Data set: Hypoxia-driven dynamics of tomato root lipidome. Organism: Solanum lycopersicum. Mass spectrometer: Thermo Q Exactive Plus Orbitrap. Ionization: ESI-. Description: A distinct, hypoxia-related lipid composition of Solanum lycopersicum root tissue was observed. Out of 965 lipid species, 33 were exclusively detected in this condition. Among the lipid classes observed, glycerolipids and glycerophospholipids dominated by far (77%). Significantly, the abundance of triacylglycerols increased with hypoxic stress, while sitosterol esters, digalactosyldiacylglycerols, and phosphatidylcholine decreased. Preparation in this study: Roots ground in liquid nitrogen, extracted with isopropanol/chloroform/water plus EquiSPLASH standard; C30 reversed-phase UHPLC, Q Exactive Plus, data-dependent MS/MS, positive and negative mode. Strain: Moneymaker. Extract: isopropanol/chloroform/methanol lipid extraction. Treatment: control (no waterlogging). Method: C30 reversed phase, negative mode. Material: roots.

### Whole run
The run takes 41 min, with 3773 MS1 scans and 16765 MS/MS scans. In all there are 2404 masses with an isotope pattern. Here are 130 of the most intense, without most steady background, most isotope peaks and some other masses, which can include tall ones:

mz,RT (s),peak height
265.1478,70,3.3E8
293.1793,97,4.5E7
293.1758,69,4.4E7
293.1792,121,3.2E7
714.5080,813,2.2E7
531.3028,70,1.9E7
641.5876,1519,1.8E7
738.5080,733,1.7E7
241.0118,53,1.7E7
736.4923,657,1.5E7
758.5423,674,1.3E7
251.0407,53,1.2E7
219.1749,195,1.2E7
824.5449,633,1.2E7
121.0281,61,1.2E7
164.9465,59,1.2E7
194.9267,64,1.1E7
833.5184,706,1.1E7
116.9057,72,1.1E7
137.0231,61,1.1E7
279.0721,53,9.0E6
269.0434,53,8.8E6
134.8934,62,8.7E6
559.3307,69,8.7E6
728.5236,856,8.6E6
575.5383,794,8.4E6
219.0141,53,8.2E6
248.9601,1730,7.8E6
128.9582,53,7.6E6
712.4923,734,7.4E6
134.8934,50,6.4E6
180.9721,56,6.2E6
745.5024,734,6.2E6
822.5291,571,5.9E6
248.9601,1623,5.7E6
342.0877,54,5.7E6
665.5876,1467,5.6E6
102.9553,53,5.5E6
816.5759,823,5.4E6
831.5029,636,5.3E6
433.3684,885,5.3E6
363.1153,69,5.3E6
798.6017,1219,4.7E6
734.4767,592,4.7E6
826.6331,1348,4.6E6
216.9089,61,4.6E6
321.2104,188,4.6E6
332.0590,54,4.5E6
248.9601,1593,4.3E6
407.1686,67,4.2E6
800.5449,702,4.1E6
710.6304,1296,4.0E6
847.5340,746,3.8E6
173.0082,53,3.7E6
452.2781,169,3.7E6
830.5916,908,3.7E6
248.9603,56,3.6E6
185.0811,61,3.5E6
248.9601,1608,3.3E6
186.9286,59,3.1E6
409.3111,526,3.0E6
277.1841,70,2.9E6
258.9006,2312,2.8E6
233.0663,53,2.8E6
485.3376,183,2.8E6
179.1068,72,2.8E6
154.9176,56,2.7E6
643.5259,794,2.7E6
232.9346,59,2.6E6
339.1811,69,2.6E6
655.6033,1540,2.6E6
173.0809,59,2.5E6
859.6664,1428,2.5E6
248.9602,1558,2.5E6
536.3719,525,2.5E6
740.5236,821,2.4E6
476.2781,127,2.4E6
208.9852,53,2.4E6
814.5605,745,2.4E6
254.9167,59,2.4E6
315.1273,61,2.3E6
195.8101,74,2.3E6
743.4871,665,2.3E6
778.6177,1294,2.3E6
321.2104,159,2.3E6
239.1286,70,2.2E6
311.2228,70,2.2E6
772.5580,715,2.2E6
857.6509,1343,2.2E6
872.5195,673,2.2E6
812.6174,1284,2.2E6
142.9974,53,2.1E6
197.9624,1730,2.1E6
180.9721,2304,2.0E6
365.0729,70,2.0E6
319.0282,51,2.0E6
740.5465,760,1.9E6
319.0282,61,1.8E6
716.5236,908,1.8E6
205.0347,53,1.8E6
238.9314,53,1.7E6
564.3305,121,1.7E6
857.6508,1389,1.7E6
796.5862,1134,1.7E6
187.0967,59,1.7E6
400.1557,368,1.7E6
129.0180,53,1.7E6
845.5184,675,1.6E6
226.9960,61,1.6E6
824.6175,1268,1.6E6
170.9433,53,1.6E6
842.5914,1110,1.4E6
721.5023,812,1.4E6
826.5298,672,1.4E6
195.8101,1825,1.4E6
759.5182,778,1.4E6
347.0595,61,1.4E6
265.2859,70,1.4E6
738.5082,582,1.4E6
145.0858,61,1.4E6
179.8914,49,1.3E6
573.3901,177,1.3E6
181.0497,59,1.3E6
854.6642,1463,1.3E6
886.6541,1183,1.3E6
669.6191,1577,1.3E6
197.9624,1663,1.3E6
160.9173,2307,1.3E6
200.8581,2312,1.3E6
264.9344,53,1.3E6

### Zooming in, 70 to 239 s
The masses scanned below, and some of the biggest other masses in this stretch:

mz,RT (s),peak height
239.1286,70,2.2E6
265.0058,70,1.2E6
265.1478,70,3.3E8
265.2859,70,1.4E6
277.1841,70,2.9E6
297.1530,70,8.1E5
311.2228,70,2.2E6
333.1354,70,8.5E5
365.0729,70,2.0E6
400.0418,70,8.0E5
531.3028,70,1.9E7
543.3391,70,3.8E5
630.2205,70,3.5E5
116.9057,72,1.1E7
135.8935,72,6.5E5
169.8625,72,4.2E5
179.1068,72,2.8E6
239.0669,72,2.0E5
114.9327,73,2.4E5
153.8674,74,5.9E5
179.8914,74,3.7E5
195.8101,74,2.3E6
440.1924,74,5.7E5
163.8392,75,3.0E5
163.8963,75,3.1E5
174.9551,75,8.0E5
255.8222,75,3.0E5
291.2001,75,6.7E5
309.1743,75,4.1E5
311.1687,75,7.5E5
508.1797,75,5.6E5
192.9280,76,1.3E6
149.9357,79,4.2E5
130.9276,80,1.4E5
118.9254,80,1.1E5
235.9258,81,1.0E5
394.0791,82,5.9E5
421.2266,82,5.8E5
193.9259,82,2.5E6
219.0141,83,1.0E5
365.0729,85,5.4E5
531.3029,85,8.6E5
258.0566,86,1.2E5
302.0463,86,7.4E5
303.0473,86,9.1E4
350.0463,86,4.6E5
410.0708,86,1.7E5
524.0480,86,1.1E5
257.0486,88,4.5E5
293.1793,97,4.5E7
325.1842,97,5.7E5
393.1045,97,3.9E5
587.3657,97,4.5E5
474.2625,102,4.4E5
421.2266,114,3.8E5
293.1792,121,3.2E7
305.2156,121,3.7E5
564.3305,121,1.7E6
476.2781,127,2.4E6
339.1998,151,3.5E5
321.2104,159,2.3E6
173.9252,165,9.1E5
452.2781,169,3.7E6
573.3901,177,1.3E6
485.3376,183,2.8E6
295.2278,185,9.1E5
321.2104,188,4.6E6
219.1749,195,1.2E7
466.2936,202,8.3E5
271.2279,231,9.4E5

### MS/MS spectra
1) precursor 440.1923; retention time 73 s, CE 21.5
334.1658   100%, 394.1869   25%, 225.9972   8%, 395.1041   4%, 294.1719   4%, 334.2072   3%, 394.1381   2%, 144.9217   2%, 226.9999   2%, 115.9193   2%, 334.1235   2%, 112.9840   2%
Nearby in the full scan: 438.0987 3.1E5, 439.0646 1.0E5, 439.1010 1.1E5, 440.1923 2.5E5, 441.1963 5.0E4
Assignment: Best ion formula, uncertain: C21H30NO9-. This scan alone may not settle the call.
Peaks:
334.1658 C18H24NO5-
394.1869 C20H28NO7- (CH2O2 lost)

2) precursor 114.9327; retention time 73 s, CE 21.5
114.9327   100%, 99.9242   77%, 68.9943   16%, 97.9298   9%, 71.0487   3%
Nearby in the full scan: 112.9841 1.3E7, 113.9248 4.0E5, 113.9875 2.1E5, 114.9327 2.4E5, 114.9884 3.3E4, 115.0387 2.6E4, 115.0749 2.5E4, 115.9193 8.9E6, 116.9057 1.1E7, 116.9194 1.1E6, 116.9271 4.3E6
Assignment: Reads as inorganic or metal-containing ion. This scan alone may not settle the call.

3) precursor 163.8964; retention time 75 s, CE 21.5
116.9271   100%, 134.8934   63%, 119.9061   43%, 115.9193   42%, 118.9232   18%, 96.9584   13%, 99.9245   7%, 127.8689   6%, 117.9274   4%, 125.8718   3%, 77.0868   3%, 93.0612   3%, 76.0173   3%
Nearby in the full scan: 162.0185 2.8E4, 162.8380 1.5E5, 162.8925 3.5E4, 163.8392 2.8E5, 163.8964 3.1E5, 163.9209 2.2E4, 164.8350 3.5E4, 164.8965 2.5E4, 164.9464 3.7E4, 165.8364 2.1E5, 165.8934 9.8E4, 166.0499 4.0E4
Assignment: Reads as inorganic or metal-containing ion.

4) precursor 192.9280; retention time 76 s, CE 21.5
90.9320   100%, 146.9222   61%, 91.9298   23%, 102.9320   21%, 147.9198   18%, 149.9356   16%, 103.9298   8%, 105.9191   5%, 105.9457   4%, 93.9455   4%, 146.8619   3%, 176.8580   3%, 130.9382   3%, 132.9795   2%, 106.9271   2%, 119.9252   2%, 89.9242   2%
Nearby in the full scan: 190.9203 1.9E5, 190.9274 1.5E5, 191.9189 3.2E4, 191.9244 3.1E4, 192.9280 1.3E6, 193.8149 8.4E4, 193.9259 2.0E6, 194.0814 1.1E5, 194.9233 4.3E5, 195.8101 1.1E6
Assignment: Reads as inorganic or metal-containing ion.

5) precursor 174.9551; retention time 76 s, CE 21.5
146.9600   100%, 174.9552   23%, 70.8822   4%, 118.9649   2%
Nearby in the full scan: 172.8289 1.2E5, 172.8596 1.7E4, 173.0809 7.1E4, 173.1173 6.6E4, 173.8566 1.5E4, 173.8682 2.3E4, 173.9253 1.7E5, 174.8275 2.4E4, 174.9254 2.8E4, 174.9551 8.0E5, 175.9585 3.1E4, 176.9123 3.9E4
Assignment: Reads as inorganic or metal-containing ion.

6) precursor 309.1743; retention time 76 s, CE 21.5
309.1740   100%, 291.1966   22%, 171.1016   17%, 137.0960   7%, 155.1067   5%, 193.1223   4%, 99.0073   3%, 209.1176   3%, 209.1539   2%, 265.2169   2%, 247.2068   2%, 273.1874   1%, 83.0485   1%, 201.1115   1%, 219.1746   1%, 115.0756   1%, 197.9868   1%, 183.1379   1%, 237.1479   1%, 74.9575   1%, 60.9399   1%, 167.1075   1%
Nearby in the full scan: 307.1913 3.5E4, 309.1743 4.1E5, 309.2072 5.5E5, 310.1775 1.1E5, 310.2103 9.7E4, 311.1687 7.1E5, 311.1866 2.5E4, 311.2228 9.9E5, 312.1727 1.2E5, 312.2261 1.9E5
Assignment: Best ion formula, uncertain: C14H29O5S-. This spectrum alone may not be enough to confirm it. The spectrum may be mixed.

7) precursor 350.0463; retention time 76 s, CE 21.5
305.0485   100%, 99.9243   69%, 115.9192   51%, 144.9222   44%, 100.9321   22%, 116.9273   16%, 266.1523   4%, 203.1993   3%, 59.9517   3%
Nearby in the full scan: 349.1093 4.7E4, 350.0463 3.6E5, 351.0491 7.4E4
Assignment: Reads as inorganic or metal-containing ion.

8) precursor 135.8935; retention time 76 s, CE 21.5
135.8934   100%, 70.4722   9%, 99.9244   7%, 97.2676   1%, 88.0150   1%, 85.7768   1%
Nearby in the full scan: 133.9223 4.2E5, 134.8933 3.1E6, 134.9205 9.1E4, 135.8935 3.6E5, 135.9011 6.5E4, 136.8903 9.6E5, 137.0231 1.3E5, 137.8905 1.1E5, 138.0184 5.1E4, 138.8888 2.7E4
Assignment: Reads as inorganic or metal-containing ion. This scan alone may not settle the call.

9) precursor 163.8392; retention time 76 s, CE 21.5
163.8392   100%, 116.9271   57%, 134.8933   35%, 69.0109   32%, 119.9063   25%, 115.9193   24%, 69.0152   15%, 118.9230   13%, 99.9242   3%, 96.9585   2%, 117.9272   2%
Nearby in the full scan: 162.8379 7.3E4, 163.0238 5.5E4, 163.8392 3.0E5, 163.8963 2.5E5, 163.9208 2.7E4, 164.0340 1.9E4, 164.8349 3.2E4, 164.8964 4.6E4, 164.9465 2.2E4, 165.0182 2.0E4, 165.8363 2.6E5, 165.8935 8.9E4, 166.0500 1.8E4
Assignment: Reads as inorganic or metal-containing ion.

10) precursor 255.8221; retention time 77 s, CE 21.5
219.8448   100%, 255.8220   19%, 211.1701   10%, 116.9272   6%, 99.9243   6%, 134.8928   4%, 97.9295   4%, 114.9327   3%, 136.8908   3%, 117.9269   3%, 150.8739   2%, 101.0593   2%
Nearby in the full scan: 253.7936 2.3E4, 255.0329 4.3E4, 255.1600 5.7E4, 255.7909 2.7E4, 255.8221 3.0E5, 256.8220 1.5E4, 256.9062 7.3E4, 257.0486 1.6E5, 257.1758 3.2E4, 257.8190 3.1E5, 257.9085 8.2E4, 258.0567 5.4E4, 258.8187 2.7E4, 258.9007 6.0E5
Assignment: Reads as inorganic or metal-containing ion.

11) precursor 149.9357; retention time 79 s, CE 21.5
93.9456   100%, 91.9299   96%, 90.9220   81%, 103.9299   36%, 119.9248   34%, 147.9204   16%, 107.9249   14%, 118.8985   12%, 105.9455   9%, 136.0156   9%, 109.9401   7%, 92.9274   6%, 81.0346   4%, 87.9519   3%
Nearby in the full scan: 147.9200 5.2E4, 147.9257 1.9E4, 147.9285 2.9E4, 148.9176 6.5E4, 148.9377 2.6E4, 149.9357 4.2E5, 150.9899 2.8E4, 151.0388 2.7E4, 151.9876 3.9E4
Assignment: Reads as inorganic or metal-containing ion.

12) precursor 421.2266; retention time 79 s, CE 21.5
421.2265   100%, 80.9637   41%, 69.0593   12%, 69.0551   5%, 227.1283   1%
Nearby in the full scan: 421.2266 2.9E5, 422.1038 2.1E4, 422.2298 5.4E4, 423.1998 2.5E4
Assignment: C20H37O7S-; most likely C20H38O7S as [M-H]-. No structure assigned.

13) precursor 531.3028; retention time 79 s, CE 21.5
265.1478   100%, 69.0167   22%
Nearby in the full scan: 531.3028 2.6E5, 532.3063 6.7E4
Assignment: Best ion formula, uncertain: C24H51O8S2-. Another ion of the same compound would help confirm this.
Peaks:
265.1478 C12H25O4S-

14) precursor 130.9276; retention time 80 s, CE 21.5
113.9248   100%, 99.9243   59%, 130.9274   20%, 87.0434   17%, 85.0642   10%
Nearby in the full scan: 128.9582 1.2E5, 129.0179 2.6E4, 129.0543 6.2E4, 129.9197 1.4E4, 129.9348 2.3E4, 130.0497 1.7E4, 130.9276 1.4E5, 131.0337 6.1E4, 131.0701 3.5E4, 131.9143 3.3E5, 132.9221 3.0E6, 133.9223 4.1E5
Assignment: Reads as inorganic or metal-containing ion.

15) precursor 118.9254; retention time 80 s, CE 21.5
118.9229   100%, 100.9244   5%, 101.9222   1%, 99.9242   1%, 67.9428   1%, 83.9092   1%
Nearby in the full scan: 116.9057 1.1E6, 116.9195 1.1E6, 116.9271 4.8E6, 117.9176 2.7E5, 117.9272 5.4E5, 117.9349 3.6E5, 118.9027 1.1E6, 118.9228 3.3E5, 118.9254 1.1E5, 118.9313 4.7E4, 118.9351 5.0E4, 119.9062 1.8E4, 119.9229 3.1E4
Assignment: Reads as inorganic or metal-containing ion. The spectrum may be mixed.

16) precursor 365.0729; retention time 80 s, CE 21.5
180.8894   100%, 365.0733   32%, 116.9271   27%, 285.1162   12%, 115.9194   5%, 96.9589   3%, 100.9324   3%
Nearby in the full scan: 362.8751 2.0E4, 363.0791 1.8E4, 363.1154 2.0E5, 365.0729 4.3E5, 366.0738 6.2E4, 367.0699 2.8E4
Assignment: Reads as inorganic or metal-containing ion.

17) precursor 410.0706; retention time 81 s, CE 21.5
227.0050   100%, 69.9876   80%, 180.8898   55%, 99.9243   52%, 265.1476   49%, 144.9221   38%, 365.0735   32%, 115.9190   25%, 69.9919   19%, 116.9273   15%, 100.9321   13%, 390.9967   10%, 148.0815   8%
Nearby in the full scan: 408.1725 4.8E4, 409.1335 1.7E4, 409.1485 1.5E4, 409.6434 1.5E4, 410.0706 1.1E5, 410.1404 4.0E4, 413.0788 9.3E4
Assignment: Reads as inorganic or metal-containing ion.

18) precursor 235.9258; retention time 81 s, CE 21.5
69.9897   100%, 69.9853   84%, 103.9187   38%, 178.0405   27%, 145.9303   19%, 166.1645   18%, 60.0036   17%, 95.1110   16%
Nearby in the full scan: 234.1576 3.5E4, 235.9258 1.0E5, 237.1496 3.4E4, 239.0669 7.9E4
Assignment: Reads as inorganic or metal-containing ion. This scan alone may not settle the call.

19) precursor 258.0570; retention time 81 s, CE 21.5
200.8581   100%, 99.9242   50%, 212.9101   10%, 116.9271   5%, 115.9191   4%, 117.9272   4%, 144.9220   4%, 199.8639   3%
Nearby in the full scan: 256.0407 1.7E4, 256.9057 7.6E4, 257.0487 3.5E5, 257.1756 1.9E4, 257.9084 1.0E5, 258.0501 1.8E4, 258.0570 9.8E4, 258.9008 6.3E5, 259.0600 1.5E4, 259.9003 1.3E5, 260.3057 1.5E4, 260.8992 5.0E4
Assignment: Reads as inorganic or metal-containing ion. The spectrum may be mixed.

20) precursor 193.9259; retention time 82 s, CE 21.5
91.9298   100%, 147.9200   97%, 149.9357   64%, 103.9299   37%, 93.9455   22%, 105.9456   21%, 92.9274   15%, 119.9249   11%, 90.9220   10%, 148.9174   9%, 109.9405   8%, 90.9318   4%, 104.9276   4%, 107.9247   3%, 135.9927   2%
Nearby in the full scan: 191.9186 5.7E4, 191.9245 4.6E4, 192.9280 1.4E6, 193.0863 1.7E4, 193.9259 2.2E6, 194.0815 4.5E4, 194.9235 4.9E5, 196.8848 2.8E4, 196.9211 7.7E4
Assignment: Reads as inorganic or metal-containing ion.

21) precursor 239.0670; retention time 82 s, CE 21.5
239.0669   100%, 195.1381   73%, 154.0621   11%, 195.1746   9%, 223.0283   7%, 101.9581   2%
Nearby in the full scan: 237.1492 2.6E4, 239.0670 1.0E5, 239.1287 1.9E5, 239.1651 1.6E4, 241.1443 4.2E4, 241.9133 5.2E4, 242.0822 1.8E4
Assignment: The ion is C10H11N2O5-. This scan alone may not settle the call. The spectrum may be mixed.

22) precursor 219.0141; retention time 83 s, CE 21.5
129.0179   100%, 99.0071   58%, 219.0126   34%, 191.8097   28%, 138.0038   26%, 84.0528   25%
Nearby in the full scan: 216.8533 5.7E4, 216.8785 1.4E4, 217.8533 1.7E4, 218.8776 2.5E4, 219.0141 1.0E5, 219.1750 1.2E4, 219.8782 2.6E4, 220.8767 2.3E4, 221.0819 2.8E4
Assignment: Best ion formula, uncertain: C7H7O8-. This scan alone may not settle the call.

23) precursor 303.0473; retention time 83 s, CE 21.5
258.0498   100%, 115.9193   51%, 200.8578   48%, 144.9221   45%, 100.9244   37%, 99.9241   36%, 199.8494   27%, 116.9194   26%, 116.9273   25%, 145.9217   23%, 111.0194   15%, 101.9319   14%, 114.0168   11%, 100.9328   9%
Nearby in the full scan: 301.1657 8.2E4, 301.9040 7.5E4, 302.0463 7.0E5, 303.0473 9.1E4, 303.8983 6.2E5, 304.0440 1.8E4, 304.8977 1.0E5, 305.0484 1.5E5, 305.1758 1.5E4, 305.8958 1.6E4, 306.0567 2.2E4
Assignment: Reads as inorganic or metal-containing ion.

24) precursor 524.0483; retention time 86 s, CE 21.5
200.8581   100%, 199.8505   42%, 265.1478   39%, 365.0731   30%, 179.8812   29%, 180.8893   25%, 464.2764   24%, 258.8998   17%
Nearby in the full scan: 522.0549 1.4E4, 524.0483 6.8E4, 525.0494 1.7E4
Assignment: Reads as inorganic or metal-containing ion.

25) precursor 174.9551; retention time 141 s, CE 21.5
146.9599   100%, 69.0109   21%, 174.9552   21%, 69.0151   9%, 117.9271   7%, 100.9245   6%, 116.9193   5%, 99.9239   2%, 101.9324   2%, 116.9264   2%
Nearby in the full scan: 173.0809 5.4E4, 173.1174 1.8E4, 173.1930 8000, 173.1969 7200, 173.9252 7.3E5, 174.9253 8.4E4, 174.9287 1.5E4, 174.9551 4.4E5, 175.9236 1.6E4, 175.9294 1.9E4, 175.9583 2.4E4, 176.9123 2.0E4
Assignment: Reads as inorganic or metal-containing ion.

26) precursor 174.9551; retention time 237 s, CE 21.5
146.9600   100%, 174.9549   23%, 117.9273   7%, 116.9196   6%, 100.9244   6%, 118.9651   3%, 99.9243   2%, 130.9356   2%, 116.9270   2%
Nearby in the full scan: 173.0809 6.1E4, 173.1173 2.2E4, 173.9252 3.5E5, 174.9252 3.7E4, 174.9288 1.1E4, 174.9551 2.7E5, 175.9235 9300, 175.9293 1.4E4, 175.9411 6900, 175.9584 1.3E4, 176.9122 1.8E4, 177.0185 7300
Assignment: Reads as inorganic or metal-containing ion.

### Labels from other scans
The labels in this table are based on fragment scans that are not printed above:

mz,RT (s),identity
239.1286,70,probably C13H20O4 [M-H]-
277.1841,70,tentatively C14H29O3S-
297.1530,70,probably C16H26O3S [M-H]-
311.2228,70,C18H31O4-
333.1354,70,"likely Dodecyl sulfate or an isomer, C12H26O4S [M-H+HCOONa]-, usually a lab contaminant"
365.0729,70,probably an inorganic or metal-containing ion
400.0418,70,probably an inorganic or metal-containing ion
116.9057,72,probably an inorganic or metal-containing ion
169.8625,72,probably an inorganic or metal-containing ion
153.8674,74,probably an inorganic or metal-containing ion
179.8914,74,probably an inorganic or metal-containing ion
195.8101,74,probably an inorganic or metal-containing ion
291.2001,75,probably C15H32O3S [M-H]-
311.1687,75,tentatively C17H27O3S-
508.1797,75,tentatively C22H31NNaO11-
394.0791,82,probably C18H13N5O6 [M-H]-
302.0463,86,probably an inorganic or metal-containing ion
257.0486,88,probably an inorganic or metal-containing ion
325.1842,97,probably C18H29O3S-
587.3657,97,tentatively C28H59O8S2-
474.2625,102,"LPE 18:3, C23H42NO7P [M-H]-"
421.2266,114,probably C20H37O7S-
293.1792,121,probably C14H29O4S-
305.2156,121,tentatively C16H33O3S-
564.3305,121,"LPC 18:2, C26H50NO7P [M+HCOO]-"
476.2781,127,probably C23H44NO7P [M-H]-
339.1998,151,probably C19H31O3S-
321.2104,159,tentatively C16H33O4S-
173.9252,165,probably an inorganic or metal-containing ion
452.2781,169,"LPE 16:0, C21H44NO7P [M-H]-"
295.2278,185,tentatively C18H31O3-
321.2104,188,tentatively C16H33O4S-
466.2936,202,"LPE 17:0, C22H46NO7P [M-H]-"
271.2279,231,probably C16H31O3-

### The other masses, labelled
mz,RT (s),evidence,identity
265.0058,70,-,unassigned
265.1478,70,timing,"probably [M-H]- of the molecule that gives 333.1354 (likely Dodecyl sulfate or an isomer), usually a lab contaminant"
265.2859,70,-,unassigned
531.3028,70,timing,"probably [2M-H]- of the molecule that gives 333.1354 (likely Dodecyl sulfate or an isomer), usually a lab contaminant"
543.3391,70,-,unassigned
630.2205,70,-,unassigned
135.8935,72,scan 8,probably an inorganic or metal-containing ion
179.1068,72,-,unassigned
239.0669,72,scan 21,probably C10H11N2O5- (the spectrum may be mixed)
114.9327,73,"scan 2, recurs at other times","probably an inorganic or metal-containing ion (perhaps background, or a peak's tail)"
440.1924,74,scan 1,tentatively C21H30NO9-
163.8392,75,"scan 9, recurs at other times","probably an inorganic or metal-containing ion (perhaps background, or a peak's tail)"
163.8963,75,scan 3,probably an inorganic or metal-containing ion
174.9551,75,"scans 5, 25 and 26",probably an inorganic or metal-containing ion
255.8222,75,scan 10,probably an inorganic or metal-containing ion
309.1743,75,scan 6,tentatively C14H29O5S- (the spectrum may be mixed)
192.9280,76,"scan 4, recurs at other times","probably an inorganic or metal-containing ion (perhaps background, or a peak's tail)"
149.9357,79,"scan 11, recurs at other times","probably an inorganic or metal-containing ion (perhaps background, or a peak's tail)"
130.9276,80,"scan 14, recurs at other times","probably an inorganic or metal-containing ion (perhaps background, or a peak's tail)"
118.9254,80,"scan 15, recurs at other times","probably an inorganic or metal-containing ion (perhaps background, or a peak's tail)"
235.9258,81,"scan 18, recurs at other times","probably an inorganic or metal-containing ion (perhaps background, or a peak's tail)"
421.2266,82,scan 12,probably C20H38O7S [M-H]-
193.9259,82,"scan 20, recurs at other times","probably an inorganic or metal-containing ion (perhaps background, or a peak's tail)"
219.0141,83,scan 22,tentatively C7H7O8-
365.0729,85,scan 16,probably an inorganic or metal-containing ion
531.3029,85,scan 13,tentatively C24H51O8S2-
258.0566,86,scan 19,probably an inorganic or metal-containing ion
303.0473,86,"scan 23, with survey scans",probably an isotope peak of 302.0463
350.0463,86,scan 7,probably an inorganic or metal-containing ion
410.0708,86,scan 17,probably an inorganic or metal-containing ion
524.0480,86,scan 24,probably an inorganic or metal-containing ion
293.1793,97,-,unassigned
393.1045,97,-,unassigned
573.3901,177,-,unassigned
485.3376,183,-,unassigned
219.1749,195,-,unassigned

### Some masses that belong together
- At 70 s, 3 masses probably come from one molecule, likely Dodecyl sulfate or an isomer (C12H26O4S), usually a lab contaminant: 333.1354 [M-H+HCOONa]-, 265.1478 [M-H]- and 531.3028 [2M-H]-.